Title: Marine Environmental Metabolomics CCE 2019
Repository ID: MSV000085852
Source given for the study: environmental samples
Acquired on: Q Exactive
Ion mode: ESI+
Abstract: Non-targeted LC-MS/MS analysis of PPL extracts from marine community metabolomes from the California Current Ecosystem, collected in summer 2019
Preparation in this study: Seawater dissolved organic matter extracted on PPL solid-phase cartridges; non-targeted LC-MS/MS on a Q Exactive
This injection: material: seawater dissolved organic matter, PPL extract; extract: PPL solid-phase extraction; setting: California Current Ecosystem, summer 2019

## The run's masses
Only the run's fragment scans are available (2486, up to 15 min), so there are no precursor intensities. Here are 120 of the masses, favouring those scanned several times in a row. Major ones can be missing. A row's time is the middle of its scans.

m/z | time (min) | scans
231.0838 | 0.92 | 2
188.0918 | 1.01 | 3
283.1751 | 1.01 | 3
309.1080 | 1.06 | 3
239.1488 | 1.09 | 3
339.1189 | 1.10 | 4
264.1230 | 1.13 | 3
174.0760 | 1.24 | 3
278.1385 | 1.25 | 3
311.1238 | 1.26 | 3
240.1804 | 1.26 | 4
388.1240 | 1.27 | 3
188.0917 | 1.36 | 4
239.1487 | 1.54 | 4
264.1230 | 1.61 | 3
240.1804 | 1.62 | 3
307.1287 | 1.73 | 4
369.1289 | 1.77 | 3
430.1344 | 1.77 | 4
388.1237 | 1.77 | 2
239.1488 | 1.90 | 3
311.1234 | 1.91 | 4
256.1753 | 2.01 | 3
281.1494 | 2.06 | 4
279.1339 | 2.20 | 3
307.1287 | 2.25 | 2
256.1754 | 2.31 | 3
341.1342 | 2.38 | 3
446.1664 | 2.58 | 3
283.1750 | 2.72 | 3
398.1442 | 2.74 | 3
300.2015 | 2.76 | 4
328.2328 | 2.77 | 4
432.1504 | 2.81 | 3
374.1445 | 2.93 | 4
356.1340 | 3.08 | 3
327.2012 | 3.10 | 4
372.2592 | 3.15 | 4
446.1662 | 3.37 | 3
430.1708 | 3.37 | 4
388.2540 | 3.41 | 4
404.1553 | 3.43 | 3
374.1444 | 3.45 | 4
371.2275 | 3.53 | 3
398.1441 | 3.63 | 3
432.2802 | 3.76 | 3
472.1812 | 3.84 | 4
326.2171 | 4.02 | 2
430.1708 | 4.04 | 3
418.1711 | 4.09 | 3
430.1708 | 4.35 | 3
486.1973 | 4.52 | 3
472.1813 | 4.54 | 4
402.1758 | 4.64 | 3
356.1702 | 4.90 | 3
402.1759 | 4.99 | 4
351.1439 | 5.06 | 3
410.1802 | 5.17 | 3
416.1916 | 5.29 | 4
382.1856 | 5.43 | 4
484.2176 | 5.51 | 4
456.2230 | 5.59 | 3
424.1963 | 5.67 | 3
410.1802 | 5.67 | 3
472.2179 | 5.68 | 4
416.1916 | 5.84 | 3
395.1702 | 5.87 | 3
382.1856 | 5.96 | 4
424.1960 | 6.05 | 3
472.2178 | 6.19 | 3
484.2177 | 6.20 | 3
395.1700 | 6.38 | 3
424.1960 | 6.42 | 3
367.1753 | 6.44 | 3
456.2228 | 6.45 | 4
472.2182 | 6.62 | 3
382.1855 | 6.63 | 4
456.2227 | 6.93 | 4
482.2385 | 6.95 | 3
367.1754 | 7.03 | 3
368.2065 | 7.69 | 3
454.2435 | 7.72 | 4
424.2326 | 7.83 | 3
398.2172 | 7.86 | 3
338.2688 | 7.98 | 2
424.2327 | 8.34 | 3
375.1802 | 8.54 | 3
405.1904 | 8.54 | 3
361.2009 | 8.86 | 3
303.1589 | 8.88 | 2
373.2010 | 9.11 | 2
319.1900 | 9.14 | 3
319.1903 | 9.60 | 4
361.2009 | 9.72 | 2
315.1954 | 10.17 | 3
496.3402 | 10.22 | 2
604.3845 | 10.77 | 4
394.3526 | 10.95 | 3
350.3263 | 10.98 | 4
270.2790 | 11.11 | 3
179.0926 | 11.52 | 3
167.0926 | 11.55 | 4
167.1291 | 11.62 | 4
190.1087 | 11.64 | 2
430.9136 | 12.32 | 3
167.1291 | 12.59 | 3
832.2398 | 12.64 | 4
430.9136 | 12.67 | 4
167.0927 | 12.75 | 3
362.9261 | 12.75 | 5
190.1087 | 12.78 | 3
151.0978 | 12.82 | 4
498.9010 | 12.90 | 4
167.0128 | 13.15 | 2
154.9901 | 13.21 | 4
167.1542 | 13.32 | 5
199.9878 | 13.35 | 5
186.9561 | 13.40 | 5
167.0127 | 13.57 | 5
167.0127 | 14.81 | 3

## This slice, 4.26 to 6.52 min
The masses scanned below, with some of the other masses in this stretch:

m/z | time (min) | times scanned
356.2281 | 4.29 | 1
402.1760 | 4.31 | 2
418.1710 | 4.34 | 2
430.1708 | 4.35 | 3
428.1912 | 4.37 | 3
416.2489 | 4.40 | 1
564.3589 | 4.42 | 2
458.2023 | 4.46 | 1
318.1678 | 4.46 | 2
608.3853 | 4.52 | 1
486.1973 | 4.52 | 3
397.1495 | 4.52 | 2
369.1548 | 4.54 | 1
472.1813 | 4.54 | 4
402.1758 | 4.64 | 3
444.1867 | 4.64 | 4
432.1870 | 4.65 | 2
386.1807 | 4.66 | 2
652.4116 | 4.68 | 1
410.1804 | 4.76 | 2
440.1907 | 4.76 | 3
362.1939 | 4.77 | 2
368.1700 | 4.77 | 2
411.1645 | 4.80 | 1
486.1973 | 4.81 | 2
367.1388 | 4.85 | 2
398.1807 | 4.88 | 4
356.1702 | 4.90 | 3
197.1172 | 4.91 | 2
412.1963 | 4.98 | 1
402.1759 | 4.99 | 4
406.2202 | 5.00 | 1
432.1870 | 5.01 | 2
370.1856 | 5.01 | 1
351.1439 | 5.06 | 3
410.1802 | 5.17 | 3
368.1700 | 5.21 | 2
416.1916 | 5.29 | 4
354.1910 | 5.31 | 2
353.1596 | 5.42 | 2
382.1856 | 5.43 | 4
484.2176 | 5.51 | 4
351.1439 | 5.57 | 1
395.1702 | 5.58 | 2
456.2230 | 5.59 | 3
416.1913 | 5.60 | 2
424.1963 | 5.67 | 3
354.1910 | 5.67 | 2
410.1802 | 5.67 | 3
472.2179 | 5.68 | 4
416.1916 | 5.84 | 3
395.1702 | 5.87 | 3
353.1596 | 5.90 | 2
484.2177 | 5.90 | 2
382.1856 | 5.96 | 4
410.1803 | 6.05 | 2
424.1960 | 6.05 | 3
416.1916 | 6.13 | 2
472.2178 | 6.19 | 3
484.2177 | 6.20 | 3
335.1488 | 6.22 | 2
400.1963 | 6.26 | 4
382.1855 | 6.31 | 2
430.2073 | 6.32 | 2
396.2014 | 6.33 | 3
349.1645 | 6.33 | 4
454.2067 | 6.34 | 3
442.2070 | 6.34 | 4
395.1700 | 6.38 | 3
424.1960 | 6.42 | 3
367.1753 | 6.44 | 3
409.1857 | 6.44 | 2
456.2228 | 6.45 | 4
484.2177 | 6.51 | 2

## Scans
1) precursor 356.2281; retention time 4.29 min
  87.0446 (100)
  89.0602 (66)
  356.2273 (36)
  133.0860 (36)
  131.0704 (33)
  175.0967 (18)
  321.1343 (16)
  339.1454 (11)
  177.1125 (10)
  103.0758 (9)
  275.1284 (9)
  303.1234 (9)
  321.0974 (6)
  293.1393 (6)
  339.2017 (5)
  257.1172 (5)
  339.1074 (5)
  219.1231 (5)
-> Likely formula C15H30O8 ([M+NH4]+, ion C15H34NO8+).
Peaks: 87.0446 C4H7O2+; 89.0602 C4H9O2+; 103.0758 C5H11O2+; 131.0704 C6H11O3+; 133.0860 C6H13O3+; 175.0967 C8H15O4+; 177.1125 C8H17O4+; 339.2017 C15H31O8+; 356.2273 C15H34NO8+ precursor

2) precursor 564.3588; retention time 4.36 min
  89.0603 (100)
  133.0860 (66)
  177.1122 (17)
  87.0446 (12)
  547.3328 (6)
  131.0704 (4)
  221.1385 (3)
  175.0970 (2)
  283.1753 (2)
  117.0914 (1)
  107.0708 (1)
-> Putatively dodecaethylene glycol (C24H50O13, [M+NH4]+): C(COCCOCCOCCO)OCCOCCOCCOCCOCCOCCOCCOCCO. Belongs to Organic oxygen compounds / Organooxygen compounds.
Peaks: 87.0446 C4H7O2+; 89.0603 C4H9O2+ (piece *CCOCCO); 117.0914 C6H13O2+; 131.0704 C6H11O3+; 133.0860 C6H13O3+ (piece *CCOCCOCCO); 175.0970 C8H15O4+; 177.1122 C8H17O4+ (piece *CCOCCOCCOCCO); 221.1385 C10H21O5+ (piece *CCOCCOCCOCCOCCO); 547.3328 C24H51O13+

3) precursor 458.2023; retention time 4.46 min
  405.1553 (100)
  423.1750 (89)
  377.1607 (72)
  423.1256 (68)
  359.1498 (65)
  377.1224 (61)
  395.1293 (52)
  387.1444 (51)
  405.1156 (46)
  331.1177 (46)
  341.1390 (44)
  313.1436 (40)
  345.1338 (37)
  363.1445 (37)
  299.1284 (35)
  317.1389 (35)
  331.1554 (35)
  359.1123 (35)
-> Composition C21H32NO10+; not identified further.
Peaks: 299.1284 C18H19O4+; 313.1436 C19H21O4+; 317.1389 C18H21O5+; 331.1177 C18H19O6+; 331.1554 C19H23O5+; 341.1390 C20H21O5+; 345.1338 C19H21O6+; 359.1498 C20H23O6+; 363.1445 C19H23O7+; 377.1607 C20H25O7+; 387.1444 C21H23O7+; 405.1553 C21H25O8+

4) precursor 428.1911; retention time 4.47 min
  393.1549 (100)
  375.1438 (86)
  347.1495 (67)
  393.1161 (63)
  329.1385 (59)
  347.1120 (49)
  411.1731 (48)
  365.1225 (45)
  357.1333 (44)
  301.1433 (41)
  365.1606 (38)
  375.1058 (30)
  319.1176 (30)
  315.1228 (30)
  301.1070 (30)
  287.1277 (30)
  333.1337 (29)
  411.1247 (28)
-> Likely formula C20H26O9 ([M+NH4]+, ion C20H30NO9+).
Peaks: 315.1228 C18H19O5+; 319.1176 C17H19O6+; 329.1385 C19H21O5+; 333.1337 C18H21O6+; 347.1495 C19H23O6+; 357.1333 C20H21O6+; 365.1606 C19H25O7+; 375.1438 C20H23O7+; 393.1549 C20H25O8+

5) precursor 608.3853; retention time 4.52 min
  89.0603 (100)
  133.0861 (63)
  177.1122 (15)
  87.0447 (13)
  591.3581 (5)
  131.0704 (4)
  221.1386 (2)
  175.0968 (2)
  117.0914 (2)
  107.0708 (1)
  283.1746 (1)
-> Tentative: HO-PEG13-OH (C26H54O14, [M+NH4]+), OCCOCCOCCOCCOCCOCCOCCOCCOCCOCCOCCOCCOCCO, or a close isomer.
Peaks: 87.0447 C4H7O2+; 89.0603 C4H9O2+; 117.0914 C6H13O2+; 133.0861 C6H13O3+; 177.1122 C8H17O4+; 221.1386 C10H21O5+

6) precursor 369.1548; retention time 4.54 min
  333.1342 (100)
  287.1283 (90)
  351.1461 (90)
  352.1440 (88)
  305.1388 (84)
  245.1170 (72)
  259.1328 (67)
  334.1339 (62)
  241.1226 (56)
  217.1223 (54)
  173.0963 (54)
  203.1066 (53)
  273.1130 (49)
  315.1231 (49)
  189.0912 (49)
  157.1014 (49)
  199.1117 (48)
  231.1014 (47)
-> Best ion formula, uncertain: C18H25O8+.
Peaks: 157.1014 C12H13+; 189.0912 C12H13O2+; 199.1117 C14H15O+; 203.1066 C13H15O2+; 217.1223 C14H17O2+; 231.1014 C14H15O3+; 241.1226 C16H17O2+; 259.1328 C16H19O3+; 273.1130 C16H17O4+; 287.1283 C17H19O4+; 305.1388 C17H21O5+; 315.1231 C18H19O5+; 333.1342 C18H21O6+; 351.1461 C18H23O7+

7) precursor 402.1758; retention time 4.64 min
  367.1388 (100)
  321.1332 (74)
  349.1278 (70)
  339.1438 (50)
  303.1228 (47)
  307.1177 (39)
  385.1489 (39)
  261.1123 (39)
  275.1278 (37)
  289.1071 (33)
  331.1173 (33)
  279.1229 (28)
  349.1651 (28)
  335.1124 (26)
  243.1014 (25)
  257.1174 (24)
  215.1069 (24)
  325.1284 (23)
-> Likely formula C18H24O9 ([M+NH4]+, ion C18H28NO9+).
Peaks: 215.1069 C14H15O2+; 243.1014 C15H15O3+; 257.1174 C16H17O3+; 261.1123 C15H17O4+; 275.1278 C16H19O4+; 279.1229 C15H19O5+; 289.1071 C16H17O5+; 303.1228 C17H19O5+; 307.1177 C16H19O6+; 321.1332 C17H21O6+; 325.1284 C16H21O7+; 339.1438 C17H23O7+; 367.1388 C18H23O8+

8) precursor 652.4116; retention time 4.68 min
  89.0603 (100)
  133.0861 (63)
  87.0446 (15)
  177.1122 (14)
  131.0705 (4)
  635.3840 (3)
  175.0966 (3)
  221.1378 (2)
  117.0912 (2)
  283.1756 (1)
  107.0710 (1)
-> Level 3: C28H58O15 | [M+NH4]+ | HO-PEG14-OH or isomer | OCCOCCOCCOCCOCCOCCOCCOCCOCCOCCOCCOCCOCCOCCO.
Peaks: 87.0446 C4H7O2+; 89.0603 C4H9O2+; 117.0912 C6H13O2+; 131.0705 C6H11O3+; 133.0861 C6H13O3+; 175.0966 C8H15O4+; 177.1122 C8H17O4+

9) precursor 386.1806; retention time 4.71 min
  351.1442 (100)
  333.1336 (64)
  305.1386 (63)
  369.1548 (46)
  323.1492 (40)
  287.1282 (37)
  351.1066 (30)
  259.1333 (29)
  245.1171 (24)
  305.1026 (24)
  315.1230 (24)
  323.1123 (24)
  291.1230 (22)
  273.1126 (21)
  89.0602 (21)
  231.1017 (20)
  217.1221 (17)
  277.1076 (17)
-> Likely formula C18H24O8 ([M+NH4]+, ion C18H28NO8+).
Peaks: 89.0602 C4H9O2+; 217.1221 C14H17O2+; 245.1171 C15H17O3+; 259.1333 C16H19O3+; 273.1126 C16H17O4+; 277.1076 C15H17O5+; 287.1282 C17H19O4+; 291.1230 C16H19O5+; 305.1026 C16H17O6+; 305.1386 C17H21O5+; 315.1230 C18H19O5+; 323.1492 C17H23O6+; 333.1336 C18H21O6+; 351.1442 C18H23O7+; 369.1548 C18H25O8+

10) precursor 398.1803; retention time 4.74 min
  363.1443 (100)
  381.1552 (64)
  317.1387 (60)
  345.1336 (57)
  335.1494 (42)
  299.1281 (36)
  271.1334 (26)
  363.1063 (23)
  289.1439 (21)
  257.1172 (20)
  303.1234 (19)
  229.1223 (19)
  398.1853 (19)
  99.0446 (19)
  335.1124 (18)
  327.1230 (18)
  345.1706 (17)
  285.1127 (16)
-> Likely formula C19H24O8 ([M+NH4]+, ion C19H28NO8+).
Peaks: 99.0446 C5H7O2+; 229.1223 C15H17O2+; 257.1172 C16H17O3+; 271.1334 C17H19O3+; 285.1127 C17H17O4+; 289.1439 C17H21O4+; 299.1281 C18H19O4+; 303.1234 C17H19O5+; 317.1387 C18H21O5+; 327.1230 C19H19O5+; 335.1494 C18H23O6+; 345.1336 C19H21O6+; 363.1443 C19H23O7+; 381.1552 C19H25O8+; 398.1853 C19H28NO8+ precursor

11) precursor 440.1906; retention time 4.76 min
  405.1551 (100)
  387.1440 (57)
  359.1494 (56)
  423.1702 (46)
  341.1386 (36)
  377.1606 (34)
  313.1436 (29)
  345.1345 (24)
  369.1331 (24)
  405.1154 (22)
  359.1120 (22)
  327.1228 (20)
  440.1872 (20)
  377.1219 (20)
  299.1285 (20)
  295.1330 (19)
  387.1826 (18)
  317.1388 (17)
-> Likely formula C21H26O9 ([M+NH4]+, ion C21H30NO9+).
Peaks: 295.1330 C19H19O3+; 299.1285 C18H19O4+; 313.1436 C19H21O4+; 317.1388 C18H21O5+; 327.1228 C19H19O5+; 341.1386 C20H21O5+; 345.1345 C19H21O6+; 359.1494 C20H23O6+; 377.1606 C20H25O7+; 387.1440 C21H23O7+; 405.1551 C21H25O8+

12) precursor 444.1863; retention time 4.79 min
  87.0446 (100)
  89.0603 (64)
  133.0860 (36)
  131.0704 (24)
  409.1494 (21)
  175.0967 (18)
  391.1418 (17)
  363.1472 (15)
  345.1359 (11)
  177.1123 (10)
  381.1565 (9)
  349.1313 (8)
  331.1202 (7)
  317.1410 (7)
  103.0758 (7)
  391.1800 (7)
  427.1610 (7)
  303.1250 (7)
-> Likely formula C20H26O10 ([M+NH4]+, ion C20H30NO10+).
Peaks: 87.0446 C4H7O2+; 89.0603 C4H9O2+; 103.0758 C5H11O2+; 131.0704 C6H11O3+; 133.0860 C6H13O3+; 175.0967 C8H15O4+; 177.1123 C8H17O4+; 381.1565 C19H25O8+; 409.1494 C20H25O9+; 427.1610 C20H27O10+

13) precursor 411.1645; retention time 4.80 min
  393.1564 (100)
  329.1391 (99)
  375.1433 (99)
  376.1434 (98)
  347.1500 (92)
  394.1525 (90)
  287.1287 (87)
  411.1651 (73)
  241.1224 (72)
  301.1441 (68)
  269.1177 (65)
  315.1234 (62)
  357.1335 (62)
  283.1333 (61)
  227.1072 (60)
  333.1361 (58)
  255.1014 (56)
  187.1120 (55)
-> Likely formula C20H26O9 ([M+H]+, ion C20H27O9+).
Peaks: 187.1120 C13H15O+; 227.1072 C15H15O2+; 241.1224 C16H17O2+; 269.1177 C17H17O3+; 283.1333 C18H19O3+; 287.1287 C17H19O4+; 301.1441 C18H21O4+; 315.1234 C18H19O5+; 329.1391 C19H21O5+; 347.1500 C19H23O6+; 357.1335 C20H21O6+; 393.1564 C20H25O8+; 411.1651 C20H27O9+ precursor

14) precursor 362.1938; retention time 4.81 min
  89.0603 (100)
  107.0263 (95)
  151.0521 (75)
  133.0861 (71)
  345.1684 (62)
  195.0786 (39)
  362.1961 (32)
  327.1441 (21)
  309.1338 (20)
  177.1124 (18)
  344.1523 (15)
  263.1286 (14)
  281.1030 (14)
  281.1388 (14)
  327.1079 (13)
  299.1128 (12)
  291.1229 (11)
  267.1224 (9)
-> Likely formula C14H29ClO7 ([M+NH4]+, ion C14H33ClNO7+).
Peaks: 89.0603 C4H9O2+; 107.0263 C4H8ClO+; 133.0861 C6H13O3+; 151.0521 C6H12ClO2+; 177.1124 C8H17O4+; 195.0786 C8H16ClO3+; 345.1684 C14H30ClO7+; 362.1961 C14H33ClNO7+ precursor
Chance of each structure for C14H29ClO7 [M+NH4]+: OCCOCCOCCOCCOCCOCCOCCCl 43%; something else 57%

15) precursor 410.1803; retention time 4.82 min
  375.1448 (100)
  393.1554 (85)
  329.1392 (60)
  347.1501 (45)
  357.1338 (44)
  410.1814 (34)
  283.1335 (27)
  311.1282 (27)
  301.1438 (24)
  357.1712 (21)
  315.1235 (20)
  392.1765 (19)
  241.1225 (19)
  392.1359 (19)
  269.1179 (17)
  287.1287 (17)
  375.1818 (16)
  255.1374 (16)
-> Likely formula C20H24O8 ([M+NH4]+, ion C20H28NO8+).
Peaks: 241.1225 C16H17O2+; 269.1179 C17H17O3+; 283.1335 C18H19O3+; 287.1287 C17H19O4+; 301.1438 C18H21O4+; 311.1282 C19H19O4+; 315.1235 C18H19O5+; 329.1392 C19H21O5+; 347.1501 C19H23O6+; 357.1338 C20H21O6+; 375.1448 C20H23O7+; 393.1554 C20H25O8+; 410.1814 C20H28NO8+ precursor

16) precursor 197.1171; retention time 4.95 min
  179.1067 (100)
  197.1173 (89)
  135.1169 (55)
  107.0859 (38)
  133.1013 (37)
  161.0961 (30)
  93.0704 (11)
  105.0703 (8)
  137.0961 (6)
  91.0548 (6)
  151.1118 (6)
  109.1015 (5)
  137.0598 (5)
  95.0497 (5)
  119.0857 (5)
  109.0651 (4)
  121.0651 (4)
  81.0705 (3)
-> Neutral formula C11H16O3 ([M+H]+); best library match Loliolide, SMILES CC1(C)CC(O)CC2(C)OC(=O)C=C12. Class: Benzofurans.
Peaks: 81.0705 C6H9+; 91.0548 C7H7+; 93.0704 C7H9+; 95.0497 C6H7O+; 105.0703 C8H9+; 107.0859 C8H11+; 109.0651 C7H9O+; 109.1015 C8H13+; 119.0857 C9H11+; 121.0651 C8H9O+; 133.1013 C10H13+; 135.1169 C10H15+; 137.0598 C8H9O2+; 137.0961 C9H13O+; 151.1118 C10H15O+; 161.0961 C11H13O+; 179.1067 C11H15O2+; 197.1173 C11H17O3+ precursor

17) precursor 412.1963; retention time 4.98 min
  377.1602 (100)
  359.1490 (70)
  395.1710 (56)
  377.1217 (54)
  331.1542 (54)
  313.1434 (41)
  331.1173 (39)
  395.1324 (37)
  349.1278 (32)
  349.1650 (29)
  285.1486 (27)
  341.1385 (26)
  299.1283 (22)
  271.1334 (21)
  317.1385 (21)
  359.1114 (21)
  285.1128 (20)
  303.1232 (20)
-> Likely formula C20H26O8 ([M+NH4]+, ion C20H30NO8+).
Peaks: 271.1334 C17H19O3+; 285.1128 C17H17O4+; 285.1486 C18H21O3+; 299.1283 C18H19O4+; 303.1232 C17H19O5+; 313.1434 C19H21O4+; 317.1385 C18H21O5+; 331.1542 C19H23O5+; 341.1385 C20H21O5+; 349.1650 C19H25O6+; 359.1490 C20H23O6+; 377.1602 C20H25O7+; 395.1710 C20H27O8+

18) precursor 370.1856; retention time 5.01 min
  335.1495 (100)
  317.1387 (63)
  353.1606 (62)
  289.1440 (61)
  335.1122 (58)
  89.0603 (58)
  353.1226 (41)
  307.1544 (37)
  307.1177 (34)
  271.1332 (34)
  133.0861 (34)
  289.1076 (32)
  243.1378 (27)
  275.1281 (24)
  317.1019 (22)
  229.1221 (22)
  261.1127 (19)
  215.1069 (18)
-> Likely formula C18H24O7 ([M+NH4]+, ion C18H28NO7+).
Peaks: 89.0603 C4H9O2+; 133.0861 C6H13O3+; 243.1378 C16H19O2+; 261.1127 C15H17O4+; 271.1332 C17H19O3+; 275.1281 C16H19O4+; 289.1076 C16H17O5+; 289.1440 C17H21O4+; 307.1177 C16H19O6+; 307.1544 C17H23O5+; 317.1387 C18H21O5+; 335.1495 C18H23O6+; 353.1606 C18H25O7+

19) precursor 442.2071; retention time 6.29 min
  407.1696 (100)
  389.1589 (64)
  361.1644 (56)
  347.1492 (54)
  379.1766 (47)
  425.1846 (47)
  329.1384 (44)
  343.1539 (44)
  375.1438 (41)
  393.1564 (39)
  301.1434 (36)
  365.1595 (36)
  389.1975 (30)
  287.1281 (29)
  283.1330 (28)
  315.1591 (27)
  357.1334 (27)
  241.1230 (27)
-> Likely formula C21H28O9 ([M+NH4]+, ion C21H32NO9+).

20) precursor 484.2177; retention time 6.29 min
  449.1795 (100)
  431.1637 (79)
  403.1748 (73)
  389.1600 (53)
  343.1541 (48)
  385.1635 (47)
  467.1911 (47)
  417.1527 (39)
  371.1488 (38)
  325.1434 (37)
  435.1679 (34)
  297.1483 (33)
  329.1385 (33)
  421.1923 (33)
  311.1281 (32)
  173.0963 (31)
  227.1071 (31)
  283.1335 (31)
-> Likely formula C23H30O10 ([M+NH4]+, ion C23H34NO10+).
Peaks: 227.1071 C15H15O2+; 325.1434 C20H21O4+; 343.1541 C20H23O5+; 389.1600 C21H25O7+; 435.1679 C22H27O9+; 467.1911 C23H31O10+

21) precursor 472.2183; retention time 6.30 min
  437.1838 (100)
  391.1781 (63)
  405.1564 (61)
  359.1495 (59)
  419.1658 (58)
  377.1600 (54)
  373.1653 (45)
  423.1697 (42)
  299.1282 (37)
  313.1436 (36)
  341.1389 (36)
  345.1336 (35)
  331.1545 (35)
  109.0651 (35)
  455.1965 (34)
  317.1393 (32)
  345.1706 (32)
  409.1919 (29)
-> Composition C22H34NO10+; not identified further.
Peaks: 109.0651 C7H9O+; 313.1436 C19H21O4+; 331.1545 C19H23O5+; 341.1389 C20H21O5+; 345.1336 C19H21O6+; 345.1706 C20H25O5+; 359.1495 C20H23O6+; 373.1653 C21H25O6+; 377.1600 C20H25O7+; 405.1564 C21H25O8+

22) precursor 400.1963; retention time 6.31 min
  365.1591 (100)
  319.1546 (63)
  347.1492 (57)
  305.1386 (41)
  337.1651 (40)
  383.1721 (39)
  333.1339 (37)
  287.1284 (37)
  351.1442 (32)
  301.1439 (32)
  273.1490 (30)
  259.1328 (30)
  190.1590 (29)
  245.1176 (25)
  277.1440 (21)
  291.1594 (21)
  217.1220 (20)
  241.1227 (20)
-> Composition C19H30NO8+; not identified further.
Peaks: 190.1590 C13H20N+; 217.1220 C14H17O2+; 241.1227 C16H17O2+; 259.1328 C16H19O3+; 273.1490 C17H21O3+; 277.1440 C16H21O4+; 287.1284 C17H19O4+; 291.1594 C17H23O4+; 301.1439 C18H21O4+; 305.1386 C17H21O5+; 319.1546 C18H23O5+; 333.1339 C18H21O6+; 337.1651 C18H25O6+; 347.1492 C19H23O6+; 351.1442 C18H23O7+; 383.1721 C19H27O8+

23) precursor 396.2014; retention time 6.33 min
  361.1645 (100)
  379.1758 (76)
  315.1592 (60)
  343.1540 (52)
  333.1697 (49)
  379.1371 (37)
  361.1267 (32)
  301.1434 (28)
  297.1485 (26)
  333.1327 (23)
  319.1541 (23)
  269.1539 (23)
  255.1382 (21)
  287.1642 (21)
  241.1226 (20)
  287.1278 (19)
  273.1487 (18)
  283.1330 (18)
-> Likely formula C20H26O7 ([M+NH4]+, ion C20H30NO7+).
Peaks: 255.1382 C17H19O2+; 269.1539 C18H21O2+; 273.1487 C17H21O3+; 283.1330 C18H19O3+; 287.1278 C17H19O4+; 287.1642 C18H23O3+; 297.1485 C19H21O3+; 315.1592 C19H23O4+; 319.1541 C18H23O5+; 333.1697 C19H25O5+; 343.1540 C20H23O5+; 379.1758 C20H27O7+

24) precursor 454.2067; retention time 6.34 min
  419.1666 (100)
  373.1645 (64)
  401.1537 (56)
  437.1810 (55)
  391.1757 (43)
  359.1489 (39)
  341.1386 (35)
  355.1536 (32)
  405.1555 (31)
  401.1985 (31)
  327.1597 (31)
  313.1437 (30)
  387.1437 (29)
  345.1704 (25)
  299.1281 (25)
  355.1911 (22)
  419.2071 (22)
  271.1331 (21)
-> Likely formula C22H28O9 ([M+NH4]+, ion C22H32NO9+). A better scan would help confirm this.
Peaks: 271.1331 C17H19O3+; 313.1437 C19H21O4+; 327.1597 C20H23O4+; 341.1386 C20H21O5+; 345.1704 C20H25O5+; 373.1645 C21H25O6+; 391.1757 C21H27O7+; 405.1555 C21H25O8+; 437.1810 C22H29O9+

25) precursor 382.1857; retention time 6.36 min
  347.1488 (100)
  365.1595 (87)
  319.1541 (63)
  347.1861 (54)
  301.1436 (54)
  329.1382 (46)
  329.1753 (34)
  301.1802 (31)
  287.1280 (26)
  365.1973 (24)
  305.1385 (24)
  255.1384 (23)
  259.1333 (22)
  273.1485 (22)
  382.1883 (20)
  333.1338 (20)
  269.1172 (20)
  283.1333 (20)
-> Likely formula C19H24O7 ([M+NH4]+, ion C19H28NO7+).
Peaks: 255.1384 C17H19O2+; 259.1333 C16H19O3+; 269.1172 C17H17O3+; 273.1485 C17H21O3+; 283.1333 C18H19O3+; 287.1280 C17H19O4+; 301.1436 C18H21O4+; 305.1385 C17H21O5+; 319.1541 C18H23O5+; 333.1338 C18H21O6+; 365.1595 C19H25O7+; 382.1883 C19H28NO7+ precursor

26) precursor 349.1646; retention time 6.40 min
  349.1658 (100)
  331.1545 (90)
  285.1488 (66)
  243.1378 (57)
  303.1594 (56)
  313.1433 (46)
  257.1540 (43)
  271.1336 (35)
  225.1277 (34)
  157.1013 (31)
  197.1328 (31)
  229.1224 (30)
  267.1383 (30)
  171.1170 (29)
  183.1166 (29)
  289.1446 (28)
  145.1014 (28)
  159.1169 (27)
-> Likely formula C19H24O6 ([M+H]+, ion C19H25O6+).
Peaks: 145.1014 C11H13+; 157.1013 C12H13+; 159.1169 C12H15+; 171.1170 C13H15+; 183.1166 C14H15+; 197.1328 C15H17+; 225.1277 C16H17O+; 229.1224 C15H17O2+; 243.1378 C16H19O2+; 257.1540 C17H21O2+; 267.1383 C18H19O2+; 271.1336 C17H19O3+; 285.1488 C18H21O3+; 289.1446 C17H21O4+; 303.1594 C18H23O4+; 331.1545 C19H23O5+; 349.1658 C19H25O6+ precursor

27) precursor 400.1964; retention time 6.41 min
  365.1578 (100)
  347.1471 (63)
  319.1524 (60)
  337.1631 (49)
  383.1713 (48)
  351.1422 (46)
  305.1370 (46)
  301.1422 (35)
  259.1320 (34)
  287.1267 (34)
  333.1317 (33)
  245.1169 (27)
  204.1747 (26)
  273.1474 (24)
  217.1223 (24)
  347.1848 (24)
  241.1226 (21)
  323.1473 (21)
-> Composition C19H30NO8+; not identified further. A better scan would help confirm this.

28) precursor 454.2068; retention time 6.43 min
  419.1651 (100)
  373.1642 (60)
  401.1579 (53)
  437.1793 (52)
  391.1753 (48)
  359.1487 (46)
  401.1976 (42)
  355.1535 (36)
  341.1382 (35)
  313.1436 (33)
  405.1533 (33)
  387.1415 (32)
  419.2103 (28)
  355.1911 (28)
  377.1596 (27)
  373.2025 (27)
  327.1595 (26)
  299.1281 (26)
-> Composition C22H32NO9+; not identified further. A better scan would help confirm this.

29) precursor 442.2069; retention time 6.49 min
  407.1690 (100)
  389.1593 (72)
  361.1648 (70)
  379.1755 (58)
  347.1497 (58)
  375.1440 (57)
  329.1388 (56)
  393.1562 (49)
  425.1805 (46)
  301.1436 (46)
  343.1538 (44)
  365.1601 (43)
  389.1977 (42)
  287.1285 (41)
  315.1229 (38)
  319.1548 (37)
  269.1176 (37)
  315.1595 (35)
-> Likely formula C21H28O9 ([M+NH4]+, ion C21H32NO9+).
Peaks: 301.1436 C18H21O4+; 315.1229 C18H19O5+; 315.1595 C19H23O4+; 319.1548 C18H23O5+; 329.1388 C19H21O5+; 347.1497 C19H23O6+; 361.1648 C20H25O6+; 365.1601 C19H25O7+; 375.1440 C20H23O7+; 379.1755 C20H27O7+; 393.1562 C20H25O8+

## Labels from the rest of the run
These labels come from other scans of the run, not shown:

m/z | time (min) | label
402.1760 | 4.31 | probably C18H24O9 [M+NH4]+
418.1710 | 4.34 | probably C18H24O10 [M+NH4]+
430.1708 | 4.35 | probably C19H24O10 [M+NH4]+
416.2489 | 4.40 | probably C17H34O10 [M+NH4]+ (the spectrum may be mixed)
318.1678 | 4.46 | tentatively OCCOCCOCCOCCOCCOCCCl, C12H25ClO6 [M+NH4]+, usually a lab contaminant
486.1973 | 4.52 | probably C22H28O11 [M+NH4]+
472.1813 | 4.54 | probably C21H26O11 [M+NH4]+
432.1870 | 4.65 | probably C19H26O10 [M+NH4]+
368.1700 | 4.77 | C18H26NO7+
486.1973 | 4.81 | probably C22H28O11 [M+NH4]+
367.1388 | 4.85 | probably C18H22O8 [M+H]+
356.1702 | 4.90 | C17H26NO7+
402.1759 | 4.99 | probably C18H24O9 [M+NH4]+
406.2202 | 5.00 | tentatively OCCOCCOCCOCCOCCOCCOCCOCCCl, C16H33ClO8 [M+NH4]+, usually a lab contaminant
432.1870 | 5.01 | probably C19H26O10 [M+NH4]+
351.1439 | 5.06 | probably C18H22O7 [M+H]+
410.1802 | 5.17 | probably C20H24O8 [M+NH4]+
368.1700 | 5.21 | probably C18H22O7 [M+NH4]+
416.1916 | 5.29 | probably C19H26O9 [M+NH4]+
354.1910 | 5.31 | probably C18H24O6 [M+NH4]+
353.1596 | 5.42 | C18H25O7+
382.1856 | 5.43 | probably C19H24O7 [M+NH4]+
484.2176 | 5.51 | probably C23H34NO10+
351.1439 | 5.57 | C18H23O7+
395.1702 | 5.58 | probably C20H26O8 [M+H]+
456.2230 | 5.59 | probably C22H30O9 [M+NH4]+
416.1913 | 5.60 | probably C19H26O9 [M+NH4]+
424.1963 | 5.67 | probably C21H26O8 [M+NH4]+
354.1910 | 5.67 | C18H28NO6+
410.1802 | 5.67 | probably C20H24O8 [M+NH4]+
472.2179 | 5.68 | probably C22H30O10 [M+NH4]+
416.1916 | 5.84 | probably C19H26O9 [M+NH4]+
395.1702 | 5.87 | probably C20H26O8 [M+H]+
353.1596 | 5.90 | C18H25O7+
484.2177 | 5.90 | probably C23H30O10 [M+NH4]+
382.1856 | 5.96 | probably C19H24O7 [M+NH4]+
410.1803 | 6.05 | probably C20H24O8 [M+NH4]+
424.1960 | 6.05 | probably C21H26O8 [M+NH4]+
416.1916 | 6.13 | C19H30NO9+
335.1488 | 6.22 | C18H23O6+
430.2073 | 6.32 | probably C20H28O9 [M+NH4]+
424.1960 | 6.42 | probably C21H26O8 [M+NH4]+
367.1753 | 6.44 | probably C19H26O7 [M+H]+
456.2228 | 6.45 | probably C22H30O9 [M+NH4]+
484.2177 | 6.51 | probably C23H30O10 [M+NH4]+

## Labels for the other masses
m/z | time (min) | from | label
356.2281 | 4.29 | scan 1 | probably C15H30O8 [M+NH4]+
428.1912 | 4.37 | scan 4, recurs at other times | probably C20H26O9 [M+NH4]+ (perhaps background, or a peak's tail)
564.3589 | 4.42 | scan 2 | putatively dodecaethylene glycol, C24H50O13 [M+NH4]+, usually a lab contaminant
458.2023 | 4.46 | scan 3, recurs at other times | C21H32NO10+ (perhaps background, or a peak's tail)
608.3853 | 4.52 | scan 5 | tentatively HO-PEG13-OH or an isomer, C26H54O14 [M+NH4]+, usually a lab contaminant
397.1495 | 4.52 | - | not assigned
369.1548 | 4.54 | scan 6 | tentatively C18H25O8+
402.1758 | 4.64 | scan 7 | probably C18H24O9 [M+NH4]+
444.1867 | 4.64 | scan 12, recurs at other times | probably C20H26O10 [M+NH4]+ (perhaps background, or a peak's tail)
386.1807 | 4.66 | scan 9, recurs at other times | probably C18H24O8 [M+NH4]+ (perhaps background, or a peak's tail)
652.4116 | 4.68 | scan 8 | tentatively HO-PEG14-OH or an isomer, C28H58O15 [M+NH4]+, usually a lab contaminant
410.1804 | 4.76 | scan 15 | probably C20H24O8 [M+NH4]+
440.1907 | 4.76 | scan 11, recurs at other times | probably C21H26O9 [M+NH4]+ (perhaps background, or a peak's tail)
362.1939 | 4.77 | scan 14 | probably C14H29ClO7 [M+NH4]+, in a PEG-type series, so probably a contaminant
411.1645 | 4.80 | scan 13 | probably C20H26O9 [M+H]+
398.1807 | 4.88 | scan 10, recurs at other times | probably C19H24O8 [M+NH4]+ (perhaps background, or a peak's tail)
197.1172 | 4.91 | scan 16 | putatively Loliolide, C11H16O3 [M+H]+
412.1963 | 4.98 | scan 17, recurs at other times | probably C20H26O8 [M+NH4]+ (perhaps background, or a peak's tail)
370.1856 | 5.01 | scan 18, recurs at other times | probably C18H24O7 [M+NH4]+ (perhaps background, or a peak's tail)
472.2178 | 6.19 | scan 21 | C22H34NO10+
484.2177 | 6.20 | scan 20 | probably C23H30O10 [M+NH4]+
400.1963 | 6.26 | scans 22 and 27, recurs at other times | C19H30NO8+ (perhaps background, or a peak's tail)
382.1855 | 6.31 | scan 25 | probably C19H24O7 [M+NH4]+
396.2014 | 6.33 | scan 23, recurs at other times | probably C20H26O7 [M+NH4]+ (perhaps background, or a peak's tail)
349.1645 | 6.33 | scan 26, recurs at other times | probably C19H24O6 [M+H]+ (perhaps background, or a peak's tail)
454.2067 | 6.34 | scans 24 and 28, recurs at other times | probably C22H28O9 [M+NH4]+ (perhaps background, or a peak's tail)
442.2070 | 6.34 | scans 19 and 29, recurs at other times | probably C21H28O9 [M+NH4]+ (perhaps background, or a peak's tail)
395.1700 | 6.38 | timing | probably [M+H-H2O]+ of the molecule that gives 430.2073 (C20H28O9)
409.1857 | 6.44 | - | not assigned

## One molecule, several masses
- At 6.32 min, 2 masses probably come from one molecule, C20H28O9: 430.2073 [M+NH4]+ and 395.1700 [M+H-H2O]+.